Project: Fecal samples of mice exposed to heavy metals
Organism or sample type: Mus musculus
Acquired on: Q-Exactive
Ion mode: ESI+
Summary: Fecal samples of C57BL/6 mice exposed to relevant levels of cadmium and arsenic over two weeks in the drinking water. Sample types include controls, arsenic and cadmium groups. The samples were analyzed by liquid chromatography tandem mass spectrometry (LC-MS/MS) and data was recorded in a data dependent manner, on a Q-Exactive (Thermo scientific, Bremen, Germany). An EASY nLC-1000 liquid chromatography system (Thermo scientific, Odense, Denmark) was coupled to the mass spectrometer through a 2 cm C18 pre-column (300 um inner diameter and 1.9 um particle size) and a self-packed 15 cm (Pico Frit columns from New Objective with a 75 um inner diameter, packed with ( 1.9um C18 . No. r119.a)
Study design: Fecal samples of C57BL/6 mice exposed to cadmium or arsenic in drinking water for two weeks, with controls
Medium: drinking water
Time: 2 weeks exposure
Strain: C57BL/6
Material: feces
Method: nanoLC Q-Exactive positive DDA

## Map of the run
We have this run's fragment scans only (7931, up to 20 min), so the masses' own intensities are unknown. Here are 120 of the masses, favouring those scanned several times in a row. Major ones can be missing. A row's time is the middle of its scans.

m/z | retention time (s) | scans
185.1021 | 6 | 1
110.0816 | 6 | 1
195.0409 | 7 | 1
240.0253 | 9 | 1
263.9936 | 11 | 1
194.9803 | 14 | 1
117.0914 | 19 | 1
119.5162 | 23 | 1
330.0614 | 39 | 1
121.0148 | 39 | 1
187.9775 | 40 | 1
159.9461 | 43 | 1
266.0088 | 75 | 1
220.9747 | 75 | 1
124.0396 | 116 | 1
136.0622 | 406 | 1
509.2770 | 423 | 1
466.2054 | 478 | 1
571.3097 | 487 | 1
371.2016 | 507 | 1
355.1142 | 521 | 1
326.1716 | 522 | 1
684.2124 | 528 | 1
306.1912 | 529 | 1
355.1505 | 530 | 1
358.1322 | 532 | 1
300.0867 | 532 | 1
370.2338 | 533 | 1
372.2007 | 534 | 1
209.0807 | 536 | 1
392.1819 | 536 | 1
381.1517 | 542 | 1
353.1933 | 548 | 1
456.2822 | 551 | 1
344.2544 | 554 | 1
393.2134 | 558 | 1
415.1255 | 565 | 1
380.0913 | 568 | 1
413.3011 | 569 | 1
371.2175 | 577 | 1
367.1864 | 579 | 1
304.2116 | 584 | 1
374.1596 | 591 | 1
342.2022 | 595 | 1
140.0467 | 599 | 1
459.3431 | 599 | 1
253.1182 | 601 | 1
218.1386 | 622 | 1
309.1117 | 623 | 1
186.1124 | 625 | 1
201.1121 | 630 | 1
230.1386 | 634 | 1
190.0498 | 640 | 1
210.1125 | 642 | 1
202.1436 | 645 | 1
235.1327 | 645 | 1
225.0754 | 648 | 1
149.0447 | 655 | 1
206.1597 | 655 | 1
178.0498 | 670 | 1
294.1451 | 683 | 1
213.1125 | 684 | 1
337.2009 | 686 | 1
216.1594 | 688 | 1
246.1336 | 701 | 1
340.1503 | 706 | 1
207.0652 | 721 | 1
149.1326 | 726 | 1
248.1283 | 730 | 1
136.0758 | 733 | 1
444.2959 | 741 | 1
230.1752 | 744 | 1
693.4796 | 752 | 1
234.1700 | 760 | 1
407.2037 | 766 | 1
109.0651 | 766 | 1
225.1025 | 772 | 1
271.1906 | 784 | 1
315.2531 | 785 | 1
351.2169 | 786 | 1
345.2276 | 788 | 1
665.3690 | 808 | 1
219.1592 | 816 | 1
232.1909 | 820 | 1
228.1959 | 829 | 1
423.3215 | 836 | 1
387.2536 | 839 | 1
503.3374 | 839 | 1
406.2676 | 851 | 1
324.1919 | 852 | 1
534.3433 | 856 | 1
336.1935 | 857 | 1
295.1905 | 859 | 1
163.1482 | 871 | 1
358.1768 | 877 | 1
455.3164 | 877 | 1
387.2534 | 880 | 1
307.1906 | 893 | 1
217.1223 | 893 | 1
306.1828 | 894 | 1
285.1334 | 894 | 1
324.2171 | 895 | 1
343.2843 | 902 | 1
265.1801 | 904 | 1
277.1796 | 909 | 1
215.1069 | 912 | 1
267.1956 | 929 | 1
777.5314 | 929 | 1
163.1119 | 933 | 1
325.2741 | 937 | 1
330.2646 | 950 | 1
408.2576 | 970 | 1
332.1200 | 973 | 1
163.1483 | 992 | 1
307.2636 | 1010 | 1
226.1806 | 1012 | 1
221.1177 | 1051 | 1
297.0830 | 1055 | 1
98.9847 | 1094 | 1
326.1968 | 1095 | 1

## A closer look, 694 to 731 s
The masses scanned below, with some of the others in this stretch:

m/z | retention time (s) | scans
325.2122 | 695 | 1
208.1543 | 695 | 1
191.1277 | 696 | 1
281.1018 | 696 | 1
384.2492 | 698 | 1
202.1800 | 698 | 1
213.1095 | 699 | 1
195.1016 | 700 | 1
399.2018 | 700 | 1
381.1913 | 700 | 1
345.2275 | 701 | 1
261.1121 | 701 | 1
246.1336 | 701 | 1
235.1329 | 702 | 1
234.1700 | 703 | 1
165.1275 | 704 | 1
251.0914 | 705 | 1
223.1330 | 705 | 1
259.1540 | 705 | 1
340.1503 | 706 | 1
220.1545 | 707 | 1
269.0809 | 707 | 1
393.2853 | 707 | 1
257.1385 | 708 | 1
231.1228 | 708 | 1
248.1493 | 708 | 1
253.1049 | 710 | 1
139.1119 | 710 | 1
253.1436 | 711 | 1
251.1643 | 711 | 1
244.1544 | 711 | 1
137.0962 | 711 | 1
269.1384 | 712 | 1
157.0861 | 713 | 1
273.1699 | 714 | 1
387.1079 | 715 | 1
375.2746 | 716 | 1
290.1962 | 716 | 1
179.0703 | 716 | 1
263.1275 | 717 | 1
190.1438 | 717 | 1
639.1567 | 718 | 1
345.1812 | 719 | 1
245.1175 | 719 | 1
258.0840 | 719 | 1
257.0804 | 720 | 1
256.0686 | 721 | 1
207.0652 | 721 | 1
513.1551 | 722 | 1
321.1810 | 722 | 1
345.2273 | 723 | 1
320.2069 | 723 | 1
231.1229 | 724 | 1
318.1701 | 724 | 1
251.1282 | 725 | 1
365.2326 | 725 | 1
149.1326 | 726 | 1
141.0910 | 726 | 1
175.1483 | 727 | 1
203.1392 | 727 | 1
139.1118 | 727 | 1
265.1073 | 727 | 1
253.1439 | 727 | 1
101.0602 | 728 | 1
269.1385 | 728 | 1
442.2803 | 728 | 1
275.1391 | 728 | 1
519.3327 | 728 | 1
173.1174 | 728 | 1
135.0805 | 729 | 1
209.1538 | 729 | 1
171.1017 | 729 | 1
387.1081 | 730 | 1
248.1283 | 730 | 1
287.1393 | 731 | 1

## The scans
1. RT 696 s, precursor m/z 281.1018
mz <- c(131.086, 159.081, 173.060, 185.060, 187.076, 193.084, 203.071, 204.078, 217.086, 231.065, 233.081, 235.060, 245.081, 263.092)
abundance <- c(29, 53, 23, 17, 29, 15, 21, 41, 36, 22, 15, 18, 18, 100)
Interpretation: C14H17O6+; most likely C14H16O6 as [M+H]+. No structure assigned.
Peaks:
131.086 = C10H11+ loss of C4H6O6
159.081 = C11H11O+ loss of C3H6O5
173.060 = C11H9O2+ loss of C3H8O4
185.060 = C12H9O2+
187.076 = C12H11O2+ loss of C2H6O4
203.071 = C12H11O3+ loss of C2H6O3
204.078 = C12H12O3+•
217.086 = C13H13O3+ loss of CH2O2 + H2O
231.065 = C13H11O4+
233.081 = C13H13O4+ loss of CH4O2
235.060 = C12H11O5+ loss of C2H6O
245.081 = C14H13O4+ loss of 2 H2O
263.092 = C14H15O5+ loss of H2O

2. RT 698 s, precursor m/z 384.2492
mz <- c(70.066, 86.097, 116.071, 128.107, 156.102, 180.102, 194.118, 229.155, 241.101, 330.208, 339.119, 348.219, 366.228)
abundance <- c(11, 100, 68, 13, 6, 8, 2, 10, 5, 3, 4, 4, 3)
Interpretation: C19H34N3O5+; most likely C19H33N3O5 as [M+H]+. No structure assigned. Class: Carboxylic acids and derivatives.
Peaks:
70.066 = C4H8N+
86.097 = C5H12N+
116.071 = C5H10NO2+
128.107 = C7H14NO+
156.102 = C8H14NO2+
180.102 = C10H14NO2+
229.155 = C11H21N2O3+ loss of C8H13NO2
Ranked candidates for C19H33N3O5 [M+H]+:
CCC(C)C(NC(C)=O)C(=O)NC(C(=O)N1CCCC1C(=O)O)C(C)CC (in silico) (0.06)
CCC(C)C(NC(C)=O)C(=O)NC(CC(C)C)C(=O)N1CCCC1C(=O)O (in silico) (0.05)
not listed (0.89)

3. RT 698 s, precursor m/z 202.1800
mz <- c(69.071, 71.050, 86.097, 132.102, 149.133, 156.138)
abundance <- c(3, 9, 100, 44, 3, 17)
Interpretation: C11H24NO2+; most likely C11H23NO2 as [M+H]+. No structure assigned.
Peaks:
71.050 = C4H7O+ loss of C7H17NO
86.097 = C5H12N+ loss of C6H12O2
132.102 = C6H14NO2+ loss of C5H10
156.138 = C9H18NO+ loss of C2H6O

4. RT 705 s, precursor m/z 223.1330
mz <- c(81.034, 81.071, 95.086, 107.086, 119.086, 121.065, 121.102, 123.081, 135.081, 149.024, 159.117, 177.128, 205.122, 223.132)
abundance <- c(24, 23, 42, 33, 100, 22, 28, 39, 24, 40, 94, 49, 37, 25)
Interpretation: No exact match. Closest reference: parthenolide, C=C1C(=O)OC2C1CCC(C)=CCCC1(C)OC21 ([M+H]+ 249.1485), shifted by -26.0157 (-C2H2). 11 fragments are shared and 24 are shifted. That gives C13H18O3 ([M+H]+). Probably C2H2 fewer; the site is not known. The scaffold is a hypothesis.
Peaks:
81.071 = C6H9+ loss of C7H10O3
95.086 = C7H11+ loss of C6H8O3
107.086 = C8H11+ loss of C5H8O3
119.086 = C9H11+ loss of C4H8O3
121.065 = C8H9O+ loss of C5H10O2
121.102 = C9H13+ loss of C4H6O3
123.081 = C8H11O+ loss of C5H8O2
135.081 = C9H11O+ loss of C4H8O2
159.117 = C12H15+ loss of CH2O2 + H2O
177.128 = C12H17O+ loss of CH2O2
223.132 = C13H19O3+ (precursor)

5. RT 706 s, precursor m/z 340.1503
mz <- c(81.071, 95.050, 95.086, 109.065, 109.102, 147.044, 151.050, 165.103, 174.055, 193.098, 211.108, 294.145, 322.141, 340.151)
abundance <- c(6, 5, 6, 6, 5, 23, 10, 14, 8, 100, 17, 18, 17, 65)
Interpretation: C15H22N3O6+; most likely C15H21N3O6 as [M+H]+. No structure assigned.
Peaks:
81.071 = C6H9+
95.050 = C6H7O+
95.086 = C7H11+
109.065 = C7H9O+
109.102 = C8H13+
147.044 = C9H7O2+ loss of C6H15N3O4
151.050 = C7H7N2O2+ loss of C8H15NO4
165.103 = C9H13N2O+ loss of C6H9NO5
174.055 = C10H8NO2+ loss of C5H14N2O4
193.098 = C10H13N2O2+ loss of C5H9NO4
211.108 = C10H15N2O3+ loss of C5H7NO3
294.145 = C14H20N3O4+ loss of CH2O2
322.141 = C15H20N3O5+ loss of H2O
340.151 = C15H22N3O6+ (precursor)

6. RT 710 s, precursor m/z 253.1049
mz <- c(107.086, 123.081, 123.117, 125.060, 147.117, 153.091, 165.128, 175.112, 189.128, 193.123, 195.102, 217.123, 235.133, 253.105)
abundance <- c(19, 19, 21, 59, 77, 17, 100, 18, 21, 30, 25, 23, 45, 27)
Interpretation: Ion formula C11H18NaO5+; adduct and structure open. This ion alone may not settle the call.
Peaks:
107.086 = C8H11+ loss of C3H7NaO5
123.081 = C8H11O+ loss of C3H7NaO4
123.117 = C9H15+ loss of C2H3NaO5
125.060 = C7H9O2+ loss of C4H9NaO3
153.091 = C9H13O2+ loss of C2H5NaO3
195.102 = C11H15O3+
253.105 = C11H18NaO5+ (precursor)

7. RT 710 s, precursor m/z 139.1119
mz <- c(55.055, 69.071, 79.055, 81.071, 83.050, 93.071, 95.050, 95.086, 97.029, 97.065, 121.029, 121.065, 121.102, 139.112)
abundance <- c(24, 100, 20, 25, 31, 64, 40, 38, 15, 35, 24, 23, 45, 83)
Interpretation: Ion formula C9H15O+; adduct and structure open.
Peaks:
55.055 = C4H7+ loss of C5H8O
69.071 = C5H9+ loss of C4H6O
79.055 = C6H7+ loss of C3H8O
81.071 = C6H9+ loss of C3H6O
83.050 = C5H7O+ loss of C4H8
93.071 = C7H9+ loss of C2H6O
95.050 = C6H7O+ loss of C3H8
95.086 = C7H11+ loss of C2H4O
97.065 = C6H9O+ loss of C3H6
121.102 = C9H13+ loss of H2O
139.112 = C9H15O+ (precursor)

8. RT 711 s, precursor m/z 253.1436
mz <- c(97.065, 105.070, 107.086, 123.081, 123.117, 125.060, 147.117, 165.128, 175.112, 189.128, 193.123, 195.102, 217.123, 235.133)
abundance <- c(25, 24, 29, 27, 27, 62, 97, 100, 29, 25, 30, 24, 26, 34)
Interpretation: Ion formula C14H21O4+; adduct and structure open.
Peaks:
97.065 = C6H9O+ loss of C8H12O3
105.070 = C8H9+ loss of C6H12O4
107.086 = C8H11+ loss of C6H10O4
123.081 = C8H11O+ loss of C6H10O3
123.117 = C9H15+ loss of C5H6O4
125.060 = C7H9O2+ loss of C7H12O2
147.117 = C11H15+ loss of C3H6O4
165.128 = C11H17O+ loss of C3H4O3
175.112 = C12H15O+ loss of C2H6O3
189.128 = C13H17O+ loss of CH2O2 + H2O
193.123 = C12H17O2+ loss of C2H4O2
195.102 = C11H15O3+ loss of C3H6O
217.123 = C14H17O2+ loss of 2 H2O
235.133 = C14H19O3+ loss of H2O

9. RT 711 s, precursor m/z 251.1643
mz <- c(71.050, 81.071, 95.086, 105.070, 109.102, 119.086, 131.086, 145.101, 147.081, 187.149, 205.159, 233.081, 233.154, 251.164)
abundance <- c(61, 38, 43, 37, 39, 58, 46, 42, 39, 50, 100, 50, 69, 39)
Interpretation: Ion formula C15H23O3+; adduct and structure open.
Peaks:
71.050 = C4H7O+ loss of C11H16O2
81.071 = C6H9+ loss of C9H14O3
95.086 = C7H11+ loss of C8H12O3
105.070 = C8H9+ loss of C7H14O3
109.102 = C8H13+ loss of C7H10O3
119.086 = C9H11+ loss of C6H12O3
131.086 = C10H11+ loss of C5H12O3
145.101 = C11H13+ loss of C4H10O3
147.081 = C10H11O+ loss of C5H12O2
187.149 = C14H19+ loss of CH2O2 + H2O
205.159 = C14H21O+ loss of CH2O2
233.154 = C15H21O2+ loss of H2O
251.164 = C15H23O3+ (precursor)

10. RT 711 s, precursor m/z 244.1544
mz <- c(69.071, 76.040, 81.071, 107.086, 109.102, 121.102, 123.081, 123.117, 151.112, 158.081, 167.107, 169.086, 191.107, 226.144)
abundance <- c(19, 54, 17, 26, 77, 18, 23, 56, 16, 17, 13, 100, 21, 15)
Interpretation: Ion formula C12H22NO4+; adduct and structure open.
Peaks:
69.071 = C5H9+ loss of C7H13NO4
76.040 = C2H6NO2+ loss of C10H16O2
81.071 = C6H9+ loss of C6H13NO4
107.086 = C8H11+ loss of C4H11NO4
109.102 = C8H13+ loss of C4H9NO4
121.102 = C9H13+ loss of C3H9NO4
123.081 = C8H11O+ loss of C4H11NO3
123.117 = C9H15+ loss of C3H7NO4
151.112 = C10H15O+ loss of C2H7NO3
158.081 = C7H12NO3+ loss of C5H10O
167.107 = C10H15O2+ loss of C2H7NO2
169.086 = C9H13O3+ loss of C3H9NO
191.107 = C12H15O2+ loss of 2 H2O + NH3
226.144 = C12H20NO3+ loss of H2O

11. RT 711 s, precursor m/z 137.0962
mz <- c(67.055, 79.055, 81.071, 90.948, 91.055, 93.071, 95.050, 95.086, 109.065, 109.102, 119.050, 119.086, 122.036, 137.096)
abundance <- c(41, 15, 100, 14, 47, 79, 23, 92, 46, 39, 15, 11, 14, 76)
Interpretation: Ion formula C9H13O+; adduct and structure open.
Peaks:
67.055 = C5H7+ loss of C4H6O
79.055 = C6H7+ loss of C3H6O
81.071 = C6H9+ loss of C3H4O
91.055 = C7H7+ loss of C2H6O
93.071 = C7H9+ loss of C2H4O
95.050 = C6H7O+ loss of C3H6
95.086 = C7H11+ loss of C2H2O
109.065 = C7H9O+ loss of C2H4
109.102 = C8H13+ loss of CO
119.086 = C9H11+ loss of H2O
137.096 = C9H13O+ (precursor)

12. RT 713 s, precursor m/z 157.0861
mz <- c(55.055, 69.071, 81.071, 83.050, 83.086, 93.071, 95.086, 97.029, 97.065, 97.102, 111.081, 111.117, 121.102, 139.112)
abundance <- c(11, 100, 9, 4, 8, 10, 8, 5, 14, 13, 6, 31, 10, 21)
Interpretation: C8H13O3+; most likely C8H12O3 as [M+H]+. No structure assigned.
Peaks:
55.055 = C4H7+ loss of C4H6O3
69.071 = C5H9+ loss of C3H4O3
81.071 = C6H9+ loss of C2H4O3
83.086 = C6H11+ loss of C2H2O3
93.071 = C7H9+ loss of CH2O2 + H2O
95.086 = C7H11+ loss of CH2O3
97.029 = C5H5O2+ loss of C3H8O
97.065 = C6H9O+ loss of C2H4O2
111.081 = C7H11O+ loss of CH2O2

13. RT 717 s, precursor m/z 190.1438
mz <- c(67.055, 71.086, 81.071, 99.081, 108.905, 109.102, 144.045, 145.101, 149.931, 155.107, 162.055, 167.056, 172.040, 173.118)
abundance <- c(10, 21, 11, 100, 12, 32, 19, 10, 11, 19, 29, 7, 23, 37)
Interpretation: C9H20NO3+; most likely C9H16O3 as [M+NH4]+. No structure assigned.
Peaks:
67.055 = C5H7+
71.086 = C5H11+ loss of C4H9NO3
81.071 = C6H9+
99.081 = C6H11O+ loss of C3H9NO2
109.102 = C8H13+
155.107 = C9H15O2+ loss of H2O + NH3
173.118 = C9H17O3+ loss of NH3

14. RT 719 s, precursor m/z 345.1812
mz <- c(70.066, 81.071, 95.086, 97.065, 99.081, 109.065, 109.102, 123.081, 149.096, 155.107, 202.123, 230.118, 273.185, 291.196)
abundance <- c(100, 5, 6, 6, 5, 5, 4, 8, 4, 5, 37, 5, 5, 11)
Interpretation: C19H25N2O4+; most likely C19H24N2O4 as [M+H]+. No structure assigned.
Peaks:
70.066 = C4H8N+
81.071 = C6H9+
95.086 = C7H11+
97.065 = C6H9O+
99.081 = C6H11O+
109.065 = C7H9O+
109.102 = C8H13+
123.081 = C8H11O+
149.096 = C10H13O+ loss of C9H12N2O3
155.107 = C9H15O2+ loss of C10H10N2O2
202.123 = C13H16NO+ loss of C6H9NO3
230.118 = C14H16NO2+ loss of C5H9NO2
273.185 = C18H25O2+ loss of CN2O2

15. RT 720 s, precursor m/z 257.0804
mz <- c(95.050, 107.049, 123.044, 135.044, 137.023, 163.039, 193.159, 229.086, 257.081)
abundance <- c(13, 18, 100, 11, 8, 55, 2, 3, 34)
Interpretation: Putatively Dihydrodaidzein (C15H12O4, [M+H]+): O=C1c2ccc(O)cc2OCC1c1ccc(O)cc1.
Peaks:
95.050 = C6H7O+ (piece *c1ccc(O)cc1)
107.049 = C7H7O+ loss of C8H6O3
123.044 = C7H7O2+ loss of C8H6O2
135.044 = C8H7O2+ loss of C7H6O2
137.023 = C7H5O3+ loss of C8H8O
163.039 = C9H7O3+ (piece *C1COc2cc(O)ccc2C1=O)
229.086 = C14H13O3+ loss of CO
257.081 = C15H13O4+ (precursor)

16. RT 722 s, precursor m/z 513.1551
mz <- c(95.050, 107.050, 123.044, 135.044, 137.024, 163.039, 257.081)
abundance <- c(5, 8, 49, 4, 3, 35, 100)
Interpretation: Comes out with scan 15, and together they fit one molecule, C15H12O4, as [M+H]+ there and [2M+H]+ here. The ion is then C30H25O8+.
Peaks:
95.050 = C6H7O+
107.050 = C7H7O+
123.044 = C7H7O2+
135.044 = C8H7O2+
163.039 = C9H7O3+
257.081 = C15H13O4+

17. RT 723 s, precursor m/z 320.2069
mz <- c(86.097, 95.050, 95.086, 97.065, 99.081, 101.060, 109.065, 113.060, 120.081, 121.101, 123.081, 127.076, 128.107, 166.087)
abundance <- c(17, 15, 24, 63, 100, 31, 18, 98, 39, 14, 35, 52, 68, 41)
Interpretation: Ion formula C15H30NO6+; adduct and structure open.
Peaks:
95.050 = C6H7O+
95.086 = C7H11+
97.065 = C6H9O+
99.081 = C6H11O+
101.060 = C5H9O2+
109.065 = C7H9O+
113.060 = C6H9O2+
121.101 = C9H13+
123.081 = C8H11O+
127.076 = C7H11O2+ loss of C8H19NO4
166.087 = C9H12NO2+

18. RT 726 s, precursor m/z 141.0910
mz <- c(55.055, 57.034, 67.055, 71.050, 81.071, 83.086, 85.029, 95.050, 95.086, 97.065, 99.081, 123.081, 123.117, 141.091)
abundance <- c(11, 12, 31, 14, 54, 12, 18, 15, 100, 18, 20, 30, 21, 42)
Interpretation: C8H13O2+; most likely C8H12O2 as [M+H]+. No structure assigned.
Peaks:
55.055 = C4H7+ loss of C4H6O2
57.034 = C3H5O+ loss of C5H8O
67.055 = C5H7+ loss of C3H6O2
71.050 = C4H7O+ loss of C4H6O
81.071 = C6H9+ loss of C2H4O2
83.086 = C6H11+ loss of C2H2O2
85.029 = C4H5O2+ loss of C4H8
95.050 = C6H7O+ loss of C2H6O
95.086 = C7H11+ loss of CH2O2
97.065 = C6H9O+ loss of C2H4O
99.081 = C6H11O+ loss of C2H2O
123.081 = C8H11O+ loss of H2O
141.091 = C8H13O2+ (precursor)

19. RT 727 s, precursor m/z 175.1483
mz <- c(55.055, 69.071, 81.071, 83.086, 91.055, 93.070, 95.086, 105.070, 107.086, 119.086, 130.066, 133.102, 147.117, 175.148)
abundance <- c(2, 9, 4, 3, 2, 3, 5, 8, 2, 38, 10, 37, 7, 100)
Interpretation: Ion formula C13H19+; adduct and structure open.
Peaks:
55.055 = C4H7+ loss of C9H12
69.071 = C5H9+ loss of C8H10
81.071 = C6H9+ loss of C7H10
83.086 = C6H11+ loss of C7H8
91.055 = C7H7+ loss of C6H12
93.070 = C7H9+ loss of C6H10
95.086 = C7H11+ loss of C6H8
105.070 = C8H9+ loss of C5H10
107.086 = C8H11+ loss of C5H8
119.086 = C9H11+ loss of C4H8
133.102 = C10H13+ loss of C3H6
147.117 = C11H15+ loss of C2H4
175.148 = C13H19+ (precursor)

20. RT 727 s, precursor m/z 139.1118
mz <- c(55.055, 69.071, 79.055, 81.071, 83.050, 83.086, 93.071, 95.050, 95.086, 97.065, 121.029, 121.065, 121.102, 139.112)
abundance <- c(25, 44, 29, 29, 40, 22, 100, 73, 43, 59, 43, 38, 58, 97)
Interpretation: Ion formula C9H15O+; adduct and structure open.
Peaks:
55.055 = C4H7+ loss of C5H8O
69.071 = C5H9+ loss of C4H6O
79.055 = C6H7+ loss of C3H8O
81.071 = C6H9+ loss of C3H6O
83.050 = C5H7O+ loss of C4H8
83.086 = C6H11+ loss of C3H4O
93.071 = C7H9+ loss of C2H6O
95.050 = C6H7O+ loss of C3H8
95.086 = C7H11+ loss of C2H4O
97.065 = C6H9O+ loss of C3H6
121.102 = C9H13+ loss of H2O
139.112 = C9H15O+ (precursor)

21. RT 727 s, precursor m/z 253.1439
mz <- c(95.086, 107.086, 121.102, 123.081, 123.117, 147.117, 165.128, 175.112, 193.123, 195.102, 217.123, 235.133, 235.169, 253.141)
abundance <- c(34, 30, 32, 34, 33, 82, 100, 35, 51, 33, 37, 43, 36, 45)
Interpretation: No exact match. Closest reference: artemisinin, CC1CCC2C(C)C(=O)OC3OC4(C)CCC1C32OO4 ([M+H-H2O]+ 265.1434), shifted by -12.0000 (-C). 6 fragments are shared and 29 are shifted. Ion formula C14H21O4+. Treat the relationship as a lead only.
Peaks:
95.086 = C7H11+ loss of C7H10O4
107.086 = C8H11+ loss of C6H10O4
121.102 = C9H13+ loss of C5H8O4
123.081 = C8H11O+ loss of C6H10O3
147.117 = C11H15+ loss of C3H6O4
165.128 = C11H17O+ loss of C3H4O3
175.112 = C12H15O+ loss of C2H6O3
193.123 = C12H17O2+ loss of C2H4O2
195.102 = C11H15O3+ loss of C3H6O
217.123 = C14H17O2+ loss of 2 H2O
235.133 = C14H19O3+ loss of H2O
253.141 = C14H21O4+ (precursor)

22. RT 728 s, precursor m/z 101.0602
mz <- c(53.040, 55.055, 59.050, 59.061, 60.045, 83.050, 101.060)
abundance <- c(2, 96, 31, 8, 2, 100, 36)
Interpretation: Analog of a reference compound (Cc1cc(O)c(C)o1); mass difference -12.0000, -C. 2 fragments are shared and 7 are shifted. That gives C5H8O2 ([M+H]+). Treat the relationship as a lead only.
Peaks:
53.040 = C4H5+ loss of CH4O2
55.055 = C4H7+ loss of CH2O2
59.050 = C3H7O+ loss of C2H2O
83.050 = C5H7O+ loss of H2O
101.060 = C5H9O2+ (precursor)

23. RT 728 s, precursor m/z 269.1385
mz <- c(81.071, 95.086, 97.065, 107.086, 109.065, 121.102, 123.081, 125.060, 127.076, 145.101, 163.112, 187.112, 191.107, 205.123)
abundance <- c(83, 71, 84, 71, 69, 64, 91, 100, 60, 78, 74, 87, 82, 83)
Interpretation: Ion formula C14H21O5+; adduct and structure open.
Peaks:
81.071 = C6H9+ loss of C8H12O5
95.086 = C7H11+ loss of C7H10O5
97.065 = C6H9O+ loss of C8H12O4
107.086 = C8H11+ loss of C6H10O5
109.065 = C7H9O+ loss of C7H12O4
121.102 = C9H13+ loss of C5H8O5
123.081 = C8H11O+ loss of C6H10O4
125.060 = C7H9O2+ loss of C7H12O3
127.076 = C7H11O2+ loss of C7H10O3
145.101 = C11H13+ loss of C3H8O5
163.112 = C11H15O+ loss of C3H6O4
187.112 = C13H15O+
191.107 = C12H15O2+ loss of C2H6O3
205.123 = C13H17O2+ loss of CH2O2 + H2O

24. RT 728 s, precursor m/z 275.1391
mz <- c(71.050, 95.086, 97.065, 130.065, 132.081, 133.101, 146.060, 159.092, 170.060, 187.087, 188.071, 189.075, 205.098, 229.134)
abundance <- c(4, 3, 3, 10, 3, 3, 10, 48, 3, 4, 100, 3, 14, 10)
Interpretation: C15H19N2O3+; most likely C15H18N2O3 as [M+H]+. No structure assigned.
Peaks:
71.050 = C4H7O+
130.065 = C9H8N+ loss of C6H11NO3
146.060 = C9H8NO+ loss of C6H11NO2
159.092 = C10H11N2+ loss of C5H8O3
187.087 = C11H11N2O+ loss of C4H8O2
188.071 = C11H10NO2+ loss of C4H9NO
205.098 = C11H13N2O2+ loss of C4H6O
229.134 = C14H17N2O+ loss of CH2O2
Ranked candidates for C15H18N2O3 [M+H]+:
3-(1H-indol-3-yl)-2-(2-methylpropanamido)propanoic acid, CC(C)C(=O)NC(Cc1c[nH]c2ccccc12)C(=O)O (0.07)
C4:0 N-Acyl Tryptophan, CCCC(=O)NC(Cc1c[nH]c2ccccc12)C(=O)O (in silico) (0.05)
not listed (0.88)

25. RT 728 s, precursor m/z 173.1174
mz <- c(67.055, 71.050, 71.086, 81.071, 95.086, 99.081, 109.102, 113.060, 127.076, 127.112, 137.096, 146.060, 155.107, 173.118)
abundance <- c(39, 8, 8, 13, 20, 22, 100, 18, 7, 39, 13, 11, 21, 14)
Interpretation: C9H17O3+; most likely C9H16O3 as [M+H]+. No structure assigned.
Peaks:
67.055 = C5H7+ loss of C4H10O3
71.050 = C4H7O+ loss of C5H10O2
71.086 = C5H11+ loss of C4H6O3
81.071 = C6H9+ loss of C3H8O3
95.086 = C7H11+ loss of C2H6O3
99.081 = C6H11O+ loss of C3H6O2
109.102 = C8H13+ loss of CH2O2 + H2O
113.060 = C6H9O2+ loss of C3H8O
127.076 = C7H11O2+ loss of C2H6O
127.112 = C8H15O+ loss of CH2O2
137.096 = C9H13O+ loss of 2 H2O
155.107 = C9H15O2+ loss of H2O
173.118 = C9H17O3+ (precursor)

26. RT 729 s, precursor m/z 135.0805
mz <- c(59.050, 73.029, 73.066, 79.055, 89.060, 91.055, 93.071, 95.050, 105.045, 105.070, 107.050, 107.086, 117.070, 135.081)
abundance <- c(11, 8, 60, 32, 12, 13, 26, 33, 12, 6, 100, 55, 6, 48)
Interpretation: Ion formula C9H11O+; adduct and structure open.
Peaks:
59.050 = C3H7O+ loss of C6H4
79.055 = C6H7+ loss of C3H4O
91.055 = C7H7+ loss of C2H4O
93.071 = C7H9+ loss of C2H2O
95.050 = C6H7O+ loss of C3H4
105.070 = C8H9+ loss of CH2O
107.050 = C7H7O+ loss of C2H4
107.086 = C8H11+ loss of CO
117.070 = C9H9+ loss of H2O
135.081 = C9H11O+ (precursor)

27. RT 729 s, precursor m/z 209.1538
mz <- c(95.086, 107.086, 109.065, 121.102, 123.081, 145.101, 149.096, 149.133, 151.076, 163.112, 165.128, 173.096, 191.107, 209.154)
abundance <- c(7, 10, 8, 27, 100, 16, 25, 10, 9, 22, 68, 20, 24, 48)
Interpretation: Ion formula C13H21O2+; adduct and structure open.
Peaks:
95.086 = C7H11+ loss of C6H10O2
107.086 = C8H11+ loss of C5H10O2
109.065 = C7H9O+ loss of C6H12O
121.102 = C9H13+ loss of C4H8O2
123.081 = C8H11O+ loss of C5H10O
145.101 = C11H13+
149.096 = C10H13O+ loss of C3H8O
149.133 = C11H17+ loss of C2H4O2
151.076 = C9H11O2+ loss of C4H10
163.112 = C11H15O+ loss of C2H6O
165.128 = C11H17O+ loss of C2H4O
209.154 = C13H21O2+ (precursor)

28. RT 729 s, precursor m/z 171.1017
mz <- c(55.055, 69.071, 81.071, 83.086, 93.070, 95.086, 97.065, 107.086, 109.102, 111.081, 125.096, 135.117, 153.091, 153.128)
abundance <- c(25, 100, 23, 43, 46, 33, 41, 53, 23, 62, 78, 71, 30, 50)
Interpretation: C9H15O3+; most likely C9H14O3 as [M+H]+. No structure assigned.
Peaks:
55.055 = C4H7+ loss of C5H8O3
69.071 = C5H9+ loss of C4H6O3
81.071 = C6H9+ loss of C3H6O3
83.086 = C6H11+ loss of C3H4O3
93.070 = C7H9+ loss of C2H6O3
95.086 = C7H11+ loss of C2H4O3
97.065 = C6H9O+ loss of C3H6O2
107.086 = C8H11+ loss of CH2O2 + H2O
109.102 = C8H13+ loss of CH2O3
111.081 = C7H11O+ loss of C2H4O2
125.096 = C8H13O+ loss of CH2O2
153.091 = C9H13O2+ loss of H2O
Ranked candidates for C9H14O3 [M+H]+:
4-hydroxybut-2-enyl 2-methylbut-2-enoate, CC=C(C)C(=O)OCC=CCO (0.18)
[(Z)-hex-2-enyl] 2-oxopropanoate, CCCC=CCOC(=O)C(C)=O (0.04)
not listed (0.78)

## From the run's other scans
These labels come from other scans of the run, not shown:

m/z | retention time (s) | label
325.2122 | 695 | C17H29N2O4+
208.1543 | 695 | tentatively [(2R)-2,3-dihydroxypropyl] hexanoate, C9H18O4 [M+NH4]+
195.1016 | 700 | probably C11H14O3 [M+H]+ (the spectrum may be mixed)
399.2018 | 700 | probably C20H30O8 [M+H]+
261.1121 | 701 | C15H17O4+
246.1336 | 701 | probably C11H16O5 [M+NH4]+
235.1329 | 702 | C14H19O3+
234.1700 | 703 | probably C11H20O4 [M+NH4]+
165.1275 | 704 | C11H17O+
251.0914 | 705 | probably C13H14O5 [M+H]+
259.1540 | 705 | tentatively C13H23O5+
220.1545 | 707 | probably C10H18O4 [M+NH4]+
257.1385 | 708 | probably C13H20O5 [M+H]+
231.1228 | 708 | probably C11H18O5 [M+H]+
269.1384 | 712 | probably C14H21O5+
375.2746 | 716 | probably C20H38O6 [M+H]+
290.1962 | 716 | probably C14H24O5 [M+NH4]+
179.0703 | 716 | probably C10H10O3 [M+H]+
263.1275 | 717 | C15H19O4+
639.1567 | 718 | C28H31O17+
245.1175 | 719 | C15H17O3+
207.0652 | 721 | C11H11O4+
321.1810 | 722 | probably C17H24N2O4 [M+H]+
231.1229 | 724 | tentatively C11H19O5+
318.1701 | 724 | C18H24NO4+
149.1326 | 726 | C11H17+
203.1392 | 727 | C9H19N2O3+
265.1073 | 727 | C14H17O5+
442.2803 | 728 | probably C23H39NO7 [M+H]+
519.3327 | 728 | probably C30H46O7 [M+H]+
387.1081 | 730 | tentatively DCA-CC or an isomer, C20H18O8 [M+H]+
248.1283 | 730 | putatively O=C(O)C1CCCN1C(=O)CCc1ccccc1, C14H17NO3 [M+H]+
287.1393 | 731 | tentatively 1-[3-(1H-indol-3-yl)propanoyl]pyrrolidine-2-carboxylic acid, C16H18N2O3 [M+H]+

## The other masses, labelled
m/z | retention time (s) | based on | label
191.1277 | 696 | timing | probably [M+H]+ of the molecule that gives 208.1543 (tentatively [(2R)-2,3-dihydroxypropyl] hexanoate)
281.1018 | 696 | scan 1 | probably C14H16O6 [M+H]+
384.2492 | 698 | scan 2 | probably C19H33N3O5 [M+H]+
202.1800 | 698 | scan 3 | probably C11H23NO2 [M+H]+
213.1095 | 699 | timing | probably [M+Na]+ of the molecule that gives 208.1543 (tentatively [(2R)-2,3-dihydroxypropyl] hexanoate)
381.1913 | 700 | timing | probably [M+H-H2O]+ of the molecule that gives 399.2018 (C20H30O8)
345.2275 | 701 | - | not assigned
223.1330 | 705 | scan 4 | probably C13H18O3 [M+H]+
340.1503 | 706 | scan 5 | probably C15H21N3O6 [M+H]+
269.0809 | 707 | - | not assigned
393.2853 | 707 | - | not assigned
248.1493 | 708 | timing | probably [M+NH4]+ of the molecule that gives 231.1228 (C11H18O5)
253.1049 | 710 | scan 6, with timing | probably [M+Na]+ of the molecule that gives 231.1228 (C11H18O5)
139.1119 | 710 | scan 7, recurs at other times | C9H15O+ (perhaps background, or a peak's tail)
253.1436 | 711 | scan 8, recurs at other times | C14H21O4+ (perhaps background, or a peak's tail)
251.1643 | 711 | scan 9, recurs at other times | C15H23O3+ (perhaps background, or a peak's tail)
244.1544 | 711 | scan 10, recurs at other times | C12H22NO4+ (perhaps background, or a peak's tail)
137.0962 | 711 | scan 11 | C9H13O+
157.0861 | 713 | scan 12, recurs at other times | probably C8H12O3 [M+H]+ (perhaps background, or a peak's tail)
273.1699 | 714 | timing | probably [M+H]+ of the molecule that gives 290.1962 (C14H24O5)
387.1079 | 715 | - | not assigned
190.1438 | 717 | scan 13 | probably C9H16O3 [M+NH4]+
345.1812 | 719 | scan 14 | probably C19H24N2O4 [M+H]+
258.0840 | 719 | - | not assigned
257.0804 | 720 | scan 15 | putatively Dihydrodaidzein, C15H12O4 [M+H]+
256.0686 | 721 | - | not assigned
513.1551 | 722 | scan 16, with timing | probably [2M+H]+ of the molecule that gives 257.0804 (putatively Dihydrodaidzein)
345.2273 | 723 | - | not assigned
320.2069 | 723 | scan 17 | C15H30NO6+
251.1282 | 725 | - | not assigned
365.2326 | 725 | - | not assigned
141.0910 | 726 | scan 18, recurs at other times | probably C8H12O2 [M+H]+ (perhaps background, or a peak's tail)
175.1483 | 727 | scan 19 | C13H19+
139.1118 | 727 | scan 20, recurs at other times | C9H15O+ (perhaps background, or a peak's tail)
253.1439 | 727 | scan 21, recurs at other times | C14H21O4+ (perhaps background, or a peak's tail)
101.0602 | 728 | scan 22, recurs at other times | probably C5H8O2 [M+H]+ (perhaps background, or a peak's tail)
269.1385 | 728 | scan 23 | C14H21O5+
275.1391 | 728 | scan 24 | probably C15H18N2O3 [M+H]+
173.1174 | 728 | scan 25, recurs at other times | probably C9H16O3 [M+H]+ (perhaps background, or a peak's tail)
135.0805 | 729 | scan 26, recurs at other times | C9H11O+ (perhaps background, or a peak's tail)
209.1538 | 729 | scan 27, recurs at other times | C13H21O2+ (perhaps background, or a peak's tail)
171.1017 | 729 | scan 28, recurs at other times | probably C9H14O3 [M+H]+ (perhaps background, or a peak's tail)

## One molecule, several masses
- At 695 s, 3 masses probably come from one molecule, tentatively [(2R)-2,3-dihydroxypropyl] hexanoate (C9H18O4): 208.1543 [M+NH4]+, 191.1277 [M+H]+ and 213.1095 [M+Na]+.
- At 700 s, 2 masses probably come from one molecule, C20H30O8: 399.2018 [M+H]+ and 381.1913 [M+H-H2O]+.
- At 708 s, 3 masses probably come from one molecule, C11H18O5: 231.1228 [M+H]+, 253.1049 [M+Na]+ and 248.1493 [M+NH4]+.
- At 716 s, 2 masses probably come from one molecule, C14H24O5: 290.1962 [M+NH4]+ and 273.1699 [M+H]+.
- At 720 s, 2 masses probably come from one molecule, putatively Dihydrodaidzein (C15H12O4): 257.0804 [M+H]+ and 513.1551 [2M+H]+.